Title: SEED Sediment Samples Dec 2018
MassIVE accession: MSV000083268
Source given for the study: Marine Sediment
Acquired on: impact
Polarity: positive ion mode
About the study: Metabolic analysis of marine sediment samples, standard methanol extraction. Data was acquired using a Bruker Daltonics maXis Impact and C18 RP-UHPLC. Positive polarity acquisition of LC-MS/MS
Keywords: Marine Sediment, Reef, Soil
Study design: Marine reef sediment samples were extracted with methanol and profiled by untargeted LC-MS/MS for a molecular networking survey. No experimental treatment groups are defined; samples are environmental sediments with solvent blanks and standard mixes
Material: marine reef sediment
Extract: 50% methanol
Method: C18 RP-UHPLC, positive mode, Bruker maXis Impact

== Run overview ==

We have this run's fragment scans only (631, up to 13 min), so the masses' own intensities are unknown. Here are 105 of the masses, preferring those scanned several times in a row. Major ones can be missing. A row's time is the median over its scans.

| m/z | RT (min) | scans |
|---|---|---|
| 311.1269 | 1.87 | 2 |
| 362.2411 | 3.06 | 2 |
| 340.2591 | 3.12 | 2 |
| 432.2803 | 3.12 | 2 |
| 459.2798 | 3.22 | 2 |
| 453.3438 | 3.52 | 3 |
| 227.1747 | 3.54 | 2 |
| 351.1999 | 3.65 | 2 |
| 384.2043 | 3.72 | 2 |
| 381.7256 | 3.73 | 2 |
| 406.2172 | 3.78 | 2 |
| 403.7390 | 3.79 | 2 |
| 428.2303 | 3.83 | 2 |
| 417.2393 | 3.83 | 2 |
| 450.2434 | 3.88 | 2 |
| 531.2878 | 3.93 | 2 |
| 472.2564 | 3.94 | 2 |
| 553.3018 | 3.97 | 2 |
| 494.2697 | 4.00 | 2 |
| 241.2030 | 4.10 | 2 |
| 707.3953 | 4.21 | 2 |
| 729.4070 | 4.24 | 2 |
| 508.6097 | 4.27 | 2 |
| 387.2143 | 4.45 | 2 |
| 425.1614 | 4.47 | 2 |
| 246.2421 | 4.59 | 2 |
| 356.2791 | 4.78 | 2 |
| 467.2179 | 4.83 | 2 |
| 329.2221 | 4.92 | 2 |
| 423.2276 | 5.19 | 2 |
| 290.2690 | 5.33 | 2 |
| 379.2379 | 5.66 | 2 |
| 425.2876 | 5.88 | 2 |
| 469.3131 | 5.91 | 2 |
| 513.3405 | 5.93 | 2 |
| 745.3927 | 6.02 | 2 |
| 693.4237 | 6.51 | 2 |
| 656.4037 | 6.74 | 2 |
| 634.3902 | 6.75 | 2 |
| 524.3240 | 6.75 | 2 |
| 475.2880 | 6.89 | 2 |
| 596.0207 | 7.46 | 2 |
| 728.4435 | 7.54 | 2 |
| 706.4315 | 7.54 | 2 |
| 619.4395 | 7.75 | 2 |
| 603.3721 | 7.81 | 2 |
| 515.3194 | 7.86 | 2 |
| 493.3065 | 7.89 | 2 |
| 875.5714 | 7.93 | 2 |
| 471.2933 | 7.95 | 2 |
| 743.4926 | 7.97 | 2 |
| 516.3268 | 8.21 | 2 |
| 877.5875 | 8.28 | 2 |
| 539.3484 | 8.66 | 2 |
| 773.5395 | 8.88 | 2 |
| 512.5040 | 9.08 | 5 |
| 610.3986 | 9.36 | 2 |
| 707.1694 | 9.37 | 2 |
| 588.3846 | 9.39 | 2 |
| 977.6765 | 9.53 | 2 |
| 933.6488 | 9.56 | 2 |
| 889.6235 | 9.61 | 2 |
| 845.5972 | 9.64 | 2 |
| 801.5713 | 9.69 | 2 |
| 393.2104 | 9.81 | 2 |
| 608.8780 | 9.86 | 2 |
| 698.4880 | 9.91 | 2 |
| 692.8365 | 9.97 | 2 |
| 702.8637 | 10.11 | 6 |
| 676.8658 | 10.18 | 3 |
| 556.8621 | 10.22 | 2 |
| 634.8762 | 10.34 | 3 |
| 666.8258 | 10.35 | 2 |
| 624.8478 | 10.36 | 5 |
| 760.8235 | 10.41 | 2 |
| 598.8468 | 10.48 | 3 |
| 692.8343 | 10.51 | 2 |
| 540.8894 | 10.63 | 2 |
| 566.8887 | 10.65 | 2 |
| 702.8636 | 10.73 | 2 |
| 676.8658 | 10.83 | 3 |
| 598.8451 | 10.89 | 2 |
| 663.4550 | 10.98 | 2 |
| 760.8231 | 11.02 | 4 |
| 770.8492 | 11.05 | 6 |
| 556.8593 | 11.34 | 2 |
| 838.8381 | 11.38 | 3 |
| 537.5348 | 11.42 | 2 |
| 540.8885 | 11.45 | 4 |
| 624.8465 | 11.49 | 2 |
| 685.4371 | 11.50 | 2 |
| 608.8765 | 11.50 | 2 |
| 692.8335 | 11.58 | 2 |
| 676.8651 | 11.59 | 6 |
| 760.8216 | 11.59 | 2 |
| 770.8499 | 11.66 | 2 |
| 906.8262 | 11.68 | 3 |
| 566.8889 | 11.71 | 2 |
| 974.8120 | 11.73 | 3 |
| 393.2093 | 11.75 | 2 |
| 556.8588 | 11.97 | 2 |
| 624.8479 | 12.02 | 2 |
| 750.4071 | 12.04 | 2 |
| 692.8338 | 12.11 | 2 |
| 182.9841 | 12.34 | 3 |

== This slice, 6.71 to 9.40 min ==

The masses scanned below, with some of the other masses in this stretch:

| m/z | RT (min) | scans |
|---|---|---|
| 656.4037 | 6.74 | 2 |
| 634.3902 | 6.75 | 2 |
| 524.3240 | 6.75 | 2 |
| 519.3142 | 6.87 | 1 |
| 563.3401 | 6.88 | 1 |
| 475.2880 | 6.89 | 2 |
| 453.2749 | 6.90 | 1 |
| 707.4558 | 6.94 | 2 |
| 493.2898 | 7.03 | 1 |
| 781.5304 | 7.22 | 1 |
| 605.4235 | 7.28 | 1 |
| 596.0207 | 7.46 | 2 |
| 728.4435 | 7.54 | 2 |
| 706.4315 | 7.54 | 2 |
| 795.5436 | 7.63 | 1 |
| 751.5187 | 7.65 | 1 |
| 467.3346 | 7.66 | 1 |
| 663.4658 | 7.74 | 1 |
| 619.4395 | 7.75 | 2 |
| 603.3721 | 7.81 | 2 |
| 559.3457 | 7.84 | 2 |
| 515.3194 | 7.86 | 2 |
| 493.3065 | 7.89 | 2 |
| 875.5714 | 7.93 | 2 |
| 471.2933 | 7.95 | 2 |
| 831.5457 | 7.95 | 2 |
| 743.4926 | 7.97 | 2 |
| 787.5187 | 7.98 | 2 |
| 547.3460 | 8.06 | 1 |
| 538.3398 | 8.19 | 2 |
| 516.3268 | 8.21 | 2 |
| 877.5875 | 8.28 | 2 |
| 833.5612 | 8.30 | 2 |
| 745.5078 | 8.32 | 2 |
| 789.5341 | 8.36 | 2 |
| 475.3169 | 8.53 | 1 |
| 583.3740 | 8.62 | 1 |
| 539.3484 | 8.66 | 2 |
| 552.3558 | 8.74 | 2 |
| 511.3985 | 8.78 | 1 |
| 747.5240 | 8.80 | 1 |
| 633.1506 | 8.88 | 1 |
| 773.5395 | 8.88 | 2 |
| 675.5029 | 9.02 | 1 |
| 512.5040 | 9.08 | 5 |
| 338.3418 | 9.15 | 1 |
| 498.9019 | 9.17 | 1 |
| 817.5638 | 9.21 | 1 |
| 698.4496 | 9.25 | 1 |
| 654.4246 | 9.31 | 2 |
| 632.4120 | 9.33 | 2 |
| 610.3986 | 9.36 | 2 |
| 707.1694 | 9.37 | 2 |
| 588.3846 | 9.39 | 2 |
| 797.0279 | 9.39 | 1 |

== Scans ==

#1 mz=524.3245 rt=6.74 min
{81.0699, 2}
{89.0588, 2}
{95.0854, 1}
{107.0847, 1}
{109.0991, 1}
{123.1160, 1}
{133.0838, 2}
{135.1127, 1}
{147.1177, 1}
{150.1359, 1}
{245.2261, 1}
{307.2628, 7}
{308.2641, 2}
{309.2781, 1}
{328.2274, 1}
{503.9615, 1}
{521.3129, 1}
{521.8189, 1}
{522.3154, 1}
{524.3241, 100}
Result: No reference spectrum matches. Formula: undetermined. By mass alone: 135.1127 C5H15N2O2+, 95.0854 C7H11+, 81.0699 C6H9+.

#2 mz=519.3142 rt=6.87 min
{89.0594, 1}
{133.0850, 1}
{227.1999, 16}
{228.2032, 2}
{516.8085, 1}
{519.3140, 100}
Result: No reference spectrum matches. Ranked ion formulas (unconfirmed): C30H47O5S+, score 0.46. By mass alone: 89.0594 C4H9O2+.

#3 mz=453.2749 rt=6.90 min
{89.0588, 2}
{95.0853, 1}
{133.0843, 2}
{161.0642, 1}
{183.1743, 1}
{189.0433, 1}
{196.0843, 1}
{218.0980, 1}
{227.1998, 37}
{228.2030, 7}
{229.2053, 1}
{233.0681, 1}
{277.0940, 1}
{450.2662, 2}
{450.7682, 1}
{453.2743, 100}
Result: Tentatively Repaglinide, CCOc1cc(CC(=O)NC(CC(C)C)c2ccccc2N2CCCCC2)ccc1C(=O)O (C27H36N2O4, [M+H]+). A better scan would help confirm this. (p = 0.56).
Peaks:
- 227.1998 = C14H27O2+
- 453.2743 = C27H37N2O4+ (precursor)
Chance of each structure for C27H36N2O4 [M+H]+:
- Repaglinide, CCOc1cc(CC(=O)NC(CC(C)C)c2ccccc2N2CCCCC2)ccc1C(=O)O: 0.56
- other: 0.44

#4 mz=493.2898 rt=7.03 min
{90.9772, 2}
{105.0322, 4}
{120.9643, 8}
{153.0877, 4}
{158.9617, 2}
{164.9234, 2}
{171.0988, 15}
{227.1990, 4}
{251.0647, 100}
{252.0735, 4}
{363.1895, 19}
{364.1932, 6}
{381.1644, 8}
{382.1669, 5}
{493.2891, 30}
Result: C22H47NaO8P+; most likely C22H47O8P as [M+Na]+. No structure assigned. (p = 0.82).
Peaks:
- 171.0988 = C7H16NaO3+
- 251.0647 = C7H17NaO6P+
- 363.1895 = C15H33NaO6P+ (C7H14O2 lost)
- 381.1644 = C14H31NaO8P+ (C8H16 lost)
- 493.2891 = C22H47NaO8P+ (precursor)

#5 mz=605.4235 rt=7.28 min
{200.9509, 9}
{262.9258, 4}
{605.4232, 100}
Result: Best ion formula, uncertain: C30H62NaO10+. Another ion of the same compound would help confirm this.

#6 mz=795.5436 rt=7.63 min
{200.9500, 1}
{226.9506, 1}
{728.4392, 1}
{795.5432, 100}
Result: Best ion formula, uncertain: C39H80NaO14+. Another ion of the same compound would help confirm this.

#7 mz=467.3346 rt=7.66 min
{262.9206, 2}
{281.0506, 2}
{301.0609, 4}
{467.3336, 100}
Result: Likely siloxane background ion. A better scan would help confirm this. (p = 0.93)

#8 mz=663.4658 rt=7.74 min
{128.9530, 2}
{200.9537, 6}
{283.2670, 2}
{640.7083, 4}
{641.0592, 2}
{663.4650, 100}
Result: Best ion formula, uncertain: C33H68NaO11+. Another ion of the same compound would help confirm this.

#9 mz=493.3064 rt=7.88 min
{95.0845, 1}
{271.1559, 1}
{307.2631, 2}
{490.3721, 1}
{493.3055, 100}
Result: Best ion formula, uncertain: C30H41N2O4+. (p = 0.51).
Peaks:
- 95.0845 = C7H11+
- 271.1559 = C17H21NO2+•
- 307.2631 = C20H35O2+ (C10H6N2O2 lost)
- 493.3055 = C30H41N2O4+ (precursor)

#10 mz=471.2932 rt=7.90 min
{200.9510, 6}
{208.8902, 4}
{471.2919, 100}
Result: Best ion formula, uncertain: C25H43O8+. A better scan would help confirm this.

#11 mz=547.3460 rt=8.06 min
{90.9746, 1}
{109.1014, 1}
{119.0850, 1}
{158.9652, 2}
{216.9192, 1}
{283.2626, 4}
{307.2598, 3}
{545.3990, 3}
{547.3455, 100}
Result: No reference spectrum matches. Formula: undetermined. By mass alone: 119.0850 C9H11+, 109.1014 C8H13+.

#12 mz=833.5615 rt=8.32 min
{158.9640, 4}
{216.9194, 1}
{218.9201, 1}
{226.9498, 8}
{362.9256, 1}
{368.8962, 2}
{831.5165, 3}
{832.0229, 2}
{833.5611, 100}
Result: Best ion formula, uncertain: C42H82NaO14+. Another ion of the same compound would help confirm this.

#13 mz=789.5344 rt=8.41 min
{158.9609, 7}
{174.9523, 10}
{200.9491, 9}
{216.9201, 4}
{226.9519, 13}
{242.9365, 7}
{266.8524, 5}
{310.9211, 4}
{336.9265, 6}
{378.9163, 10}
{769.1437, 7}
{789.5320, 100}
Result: Composition C40H78NaO13+; not identified further. Another ion of the same compound would help confirm this.

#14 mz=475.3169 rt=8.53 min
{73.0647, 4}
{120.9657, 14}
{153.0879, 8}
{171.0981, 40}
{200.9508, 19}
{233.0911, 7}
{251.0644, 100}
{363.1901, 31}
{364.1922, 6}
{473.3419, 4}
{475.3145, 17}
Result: C23H49NaO6P+; most likely C23H49O6P as [M+Na]+. No structure assigned. (p = 0.78). Class: Organic phosphoric acids and derivatives.
Peaks:
- 153.0879 = C7H14NaO2+
- 171.0981 = C7H16NaO3+
- 233.0911 = C8H19NaO4P+
- 251.0644 = C7H17NaO6P+
- 363.1901 = C15H33NaO6P+ (C8H16 lost)
- 475.3145 = C23H49NaO6P+ (precursor)

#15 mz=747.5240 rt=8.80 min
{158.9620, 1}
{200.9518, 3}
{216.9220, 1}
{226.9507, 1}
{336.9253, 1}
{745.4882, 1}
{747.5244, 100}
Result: Best ion formula, uncertain: C38H76NaO12+. A better scan would help confirm this.

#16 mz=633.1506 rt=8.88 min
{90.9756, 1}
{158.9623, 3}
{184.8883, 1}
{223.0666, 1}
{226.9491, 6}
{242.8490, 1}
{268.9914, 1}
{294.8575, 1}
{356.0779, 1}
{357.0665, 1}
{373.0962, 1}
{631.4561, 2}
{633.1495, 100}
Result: Best ion formula, uncertain: C33H31Cl2N4O3S+. A better scan would help confirm this.

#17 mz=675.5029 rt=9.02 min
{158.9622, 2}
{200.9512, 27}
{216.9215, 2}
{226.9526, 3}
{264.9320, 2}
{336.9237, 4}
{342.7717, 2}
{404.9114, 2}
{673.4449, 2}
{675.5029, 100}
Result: Likely inorganic or metal-containing ion. (p = 0.80)

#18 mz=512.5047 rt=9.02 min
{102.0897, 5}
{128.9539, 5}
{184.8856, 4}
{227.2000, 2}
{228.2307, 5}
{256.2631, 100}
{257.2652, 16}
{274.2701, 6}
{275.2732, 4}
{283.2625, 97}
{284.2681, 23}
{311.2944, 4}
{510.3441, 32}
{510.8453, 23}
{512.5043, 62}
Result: Composition C32H66NO3+; not identified further. A better scan would help confirm this. (p = 0.96).
Peaks:
- 256.2631 = C16H34NO+
- 283.2625 = C18H35O2+
- 512.5043 = C32H66NO3+ (precursor)

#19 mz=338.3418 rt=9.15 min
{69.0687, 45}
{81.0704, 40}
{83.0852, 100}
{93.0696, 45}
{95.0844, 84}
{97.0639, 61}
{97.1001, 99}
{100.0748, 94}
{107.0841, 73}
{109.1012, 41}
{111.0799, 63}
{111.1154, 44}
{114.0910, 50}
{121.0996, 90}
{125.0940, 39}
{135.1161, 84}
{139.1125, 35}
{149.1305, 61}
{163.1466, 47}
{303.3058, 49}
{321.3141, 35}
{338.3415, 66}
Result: Tentatively the lipid FA 22:1 amide (C22H43NO, [M+H]+). A better scan would help confirm this. (p = 0.61).
Peaks:
- 81.0704 = C6H9+
- 83.0852 = C6H11+
- 93.0696 = C7H9+
- 95.0844 = C7H11+
- 97.0639 = C6H9O+
- 97.1001 = C7H13+
- 100.0748 = C5H10NO+
- 109.1012 = C8H13+
- 111.0799 = C7H11O+
- 114.0910 = C6H12NO+
- 135.1161 = C10H15+
- 139.1125 = C9H15O+ (C13H29N lost)
- 321.3141 = C22H41O+ (NH3 lost)
- 338.3415 = C22H44NO+ (precursor)

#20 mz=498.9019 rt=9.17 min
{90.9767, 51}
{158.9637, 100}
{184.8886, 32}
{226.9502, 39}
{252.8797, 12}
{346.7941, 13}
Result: Likely salt cluster ion. (p = 0.96)

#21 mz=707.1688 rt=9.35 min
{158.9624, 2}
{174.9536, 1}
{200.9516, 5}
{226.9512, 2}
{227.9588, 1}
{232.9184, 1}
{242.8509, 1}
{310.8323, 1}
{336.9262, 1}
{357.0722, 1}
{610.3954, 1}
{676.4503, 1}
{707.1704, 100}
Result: Likely siloxane background ion. A better scan would help confirm this. (p = 0.93)

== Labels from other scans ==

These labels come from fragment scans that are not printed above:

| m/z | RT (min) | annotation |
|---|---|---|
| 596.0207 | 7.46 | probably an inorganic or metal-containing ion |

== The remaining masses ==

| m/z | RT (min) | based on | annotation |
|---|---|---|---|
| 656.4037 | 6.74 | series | likely an ethoxylated polymer, in a series 44.026 Da apart in neutral mass |
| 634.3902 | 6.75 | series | likely an ethoxylated polymer, in a series 44.026 Da apart in neutral mass |
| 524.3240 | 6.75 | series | likely an ethoxylated polymer, in a series 44.026 Da apart in neutral mass |
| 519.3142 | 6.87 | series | likely an ethoxylated polymer, in a series 44.026 Da apart in neutral mass |
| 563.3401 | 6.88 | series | likely an ethoxylated polymer, in a series 44.026 Da apart in neutral mass |
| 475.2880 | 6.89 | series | likely an ethoxylated polymer, in a series 44.026 Da apart in neutral mass |
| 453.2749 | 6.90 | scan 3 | tentatively Repaglinide, C27H36N2O4 [M+H]+ |
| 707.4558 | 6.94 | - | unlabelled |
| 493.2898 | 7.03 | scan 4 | probably C22H47O8P [M+Na]+ |
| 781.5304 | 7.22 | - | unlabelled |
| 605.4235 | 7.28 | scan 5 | tentatively C30H62NaO10+ |
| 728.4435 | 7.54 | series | likely an ethoxylated polymer, in a series 44.026 Da apart in neutral mass |
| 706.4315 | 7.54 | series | likely an ethoxylated polymer, in a series 44.026 Da apart in neutral mass |
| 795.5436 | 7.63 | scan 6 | tentatively C39H80NaO14+ |
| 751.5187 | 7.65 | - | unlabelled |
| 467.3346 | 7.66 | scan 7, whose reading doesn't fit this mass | unlabelled |
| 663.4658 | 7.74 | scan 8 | tentatively C33H68NaO11+ |
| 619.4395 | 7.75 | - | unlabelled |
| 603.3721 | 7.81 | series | likely an ethoxylated polymer, in a series 44.026 Da apart in neutral mass |
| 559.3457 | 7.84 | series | likely an ethoxylated polymer, in a series 44.026 Da apart in neutral mass |
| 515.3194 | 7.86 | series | likely an ethoxylated polymer, in a series 44.026 Da apart in neutral mass |
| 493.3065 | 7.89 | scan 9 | tentatively C30H41N2O4+ |
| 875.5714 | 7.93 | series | likely an ethoxylated polymer, in a series 44.026 Da apart in neutral mass |
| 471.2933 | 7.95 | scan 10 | tentatively C25H43O8+, in a PEG-type series, so probably a contaminant |
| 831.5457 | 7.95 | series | likely an ethoxylated polymer, in a series 44.026 Da apart in neutral mass |
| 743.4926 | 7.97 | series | likely an ethoxylated polymer, in a series 44.026 Da apart in neutral mass |
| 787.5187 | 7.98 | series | likely an ethoxylated polymer, in a series 44.026 Da apart in neutral mass |
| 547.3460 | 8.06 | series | likely an ethoxylated polymer, in a series 44.026 Da apart in neutral mass |
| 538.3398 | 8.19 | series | likely an ethoxylated polymer, in a series 44.026 Da apart in neutral mass |
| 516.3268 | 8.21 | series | likely an ethoxylated polymer, in a series 44.026 Da apart in neutral mass |
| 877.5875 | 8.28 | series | likely an ethoxylated polymer, in a series 44.026 Da apart in neutral mass |
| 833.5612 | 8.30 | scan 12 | tentatively C42H82NaO14+, in a PEG-type series, so probably a contaminant |
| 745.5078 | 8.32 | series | likely an ethoxylated polymer, in a series 44.026 Da apart in neutral mass |
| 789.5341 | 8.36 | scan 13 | probably C40H78NaO13+, in a PEG-type series, so probably a contaminant |
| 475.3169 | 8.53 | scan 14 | probably C23H49O6P [M+Na]+ |
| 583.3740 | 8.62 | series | likely an ethoxylated polymer, in a series 44.026 Da apart in neutral mass |
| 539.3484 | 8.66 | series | likely an ethoxylated polymer, in a series 44.026 Da apart in neutral mass |
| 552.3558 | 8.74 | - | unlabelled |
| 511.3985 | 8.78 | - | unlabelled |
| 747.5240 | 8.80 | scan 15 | tentatively C38H76NaO12+ |
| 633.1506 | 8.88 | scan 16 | tentatively C33H31Cl2N4O3S+ |
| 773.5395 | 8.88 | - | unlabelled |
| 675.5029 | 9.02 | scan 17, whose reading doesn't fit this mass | unlabelled |
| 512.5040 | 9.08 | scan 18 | probably C32H66NO3+ |
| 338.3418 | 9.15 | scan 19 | tentatively FA 22:1 amide, C22H43NO [M+H]+, usually a lab contaminant |
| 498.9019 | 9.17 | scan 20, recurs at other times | probably a salt cluster ion (perhaps background, or a peak's tail) |
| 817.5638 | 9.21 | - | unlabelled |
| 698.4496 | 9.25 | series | likely an ethoxylated polymer, in a series 44.026 Da apart in neutral mass |
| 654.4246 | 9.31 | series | likely an ethoxylated polymer, in a series 44.026 Da apart in neutral mass |
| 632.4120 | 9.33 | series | likely an ethoxylated polymer, in a series 44.026 Da apart in neutral mass |
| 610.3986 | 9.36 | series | likely an ethoxylated polymer, in a series 44.026 Da apart in neutral mass |
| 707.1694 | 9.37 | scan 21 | probably a siloxane background ion |
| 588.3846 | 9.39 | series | likely an ethoxylated polymer, in a series 44.026 Da apart in neutral mass |
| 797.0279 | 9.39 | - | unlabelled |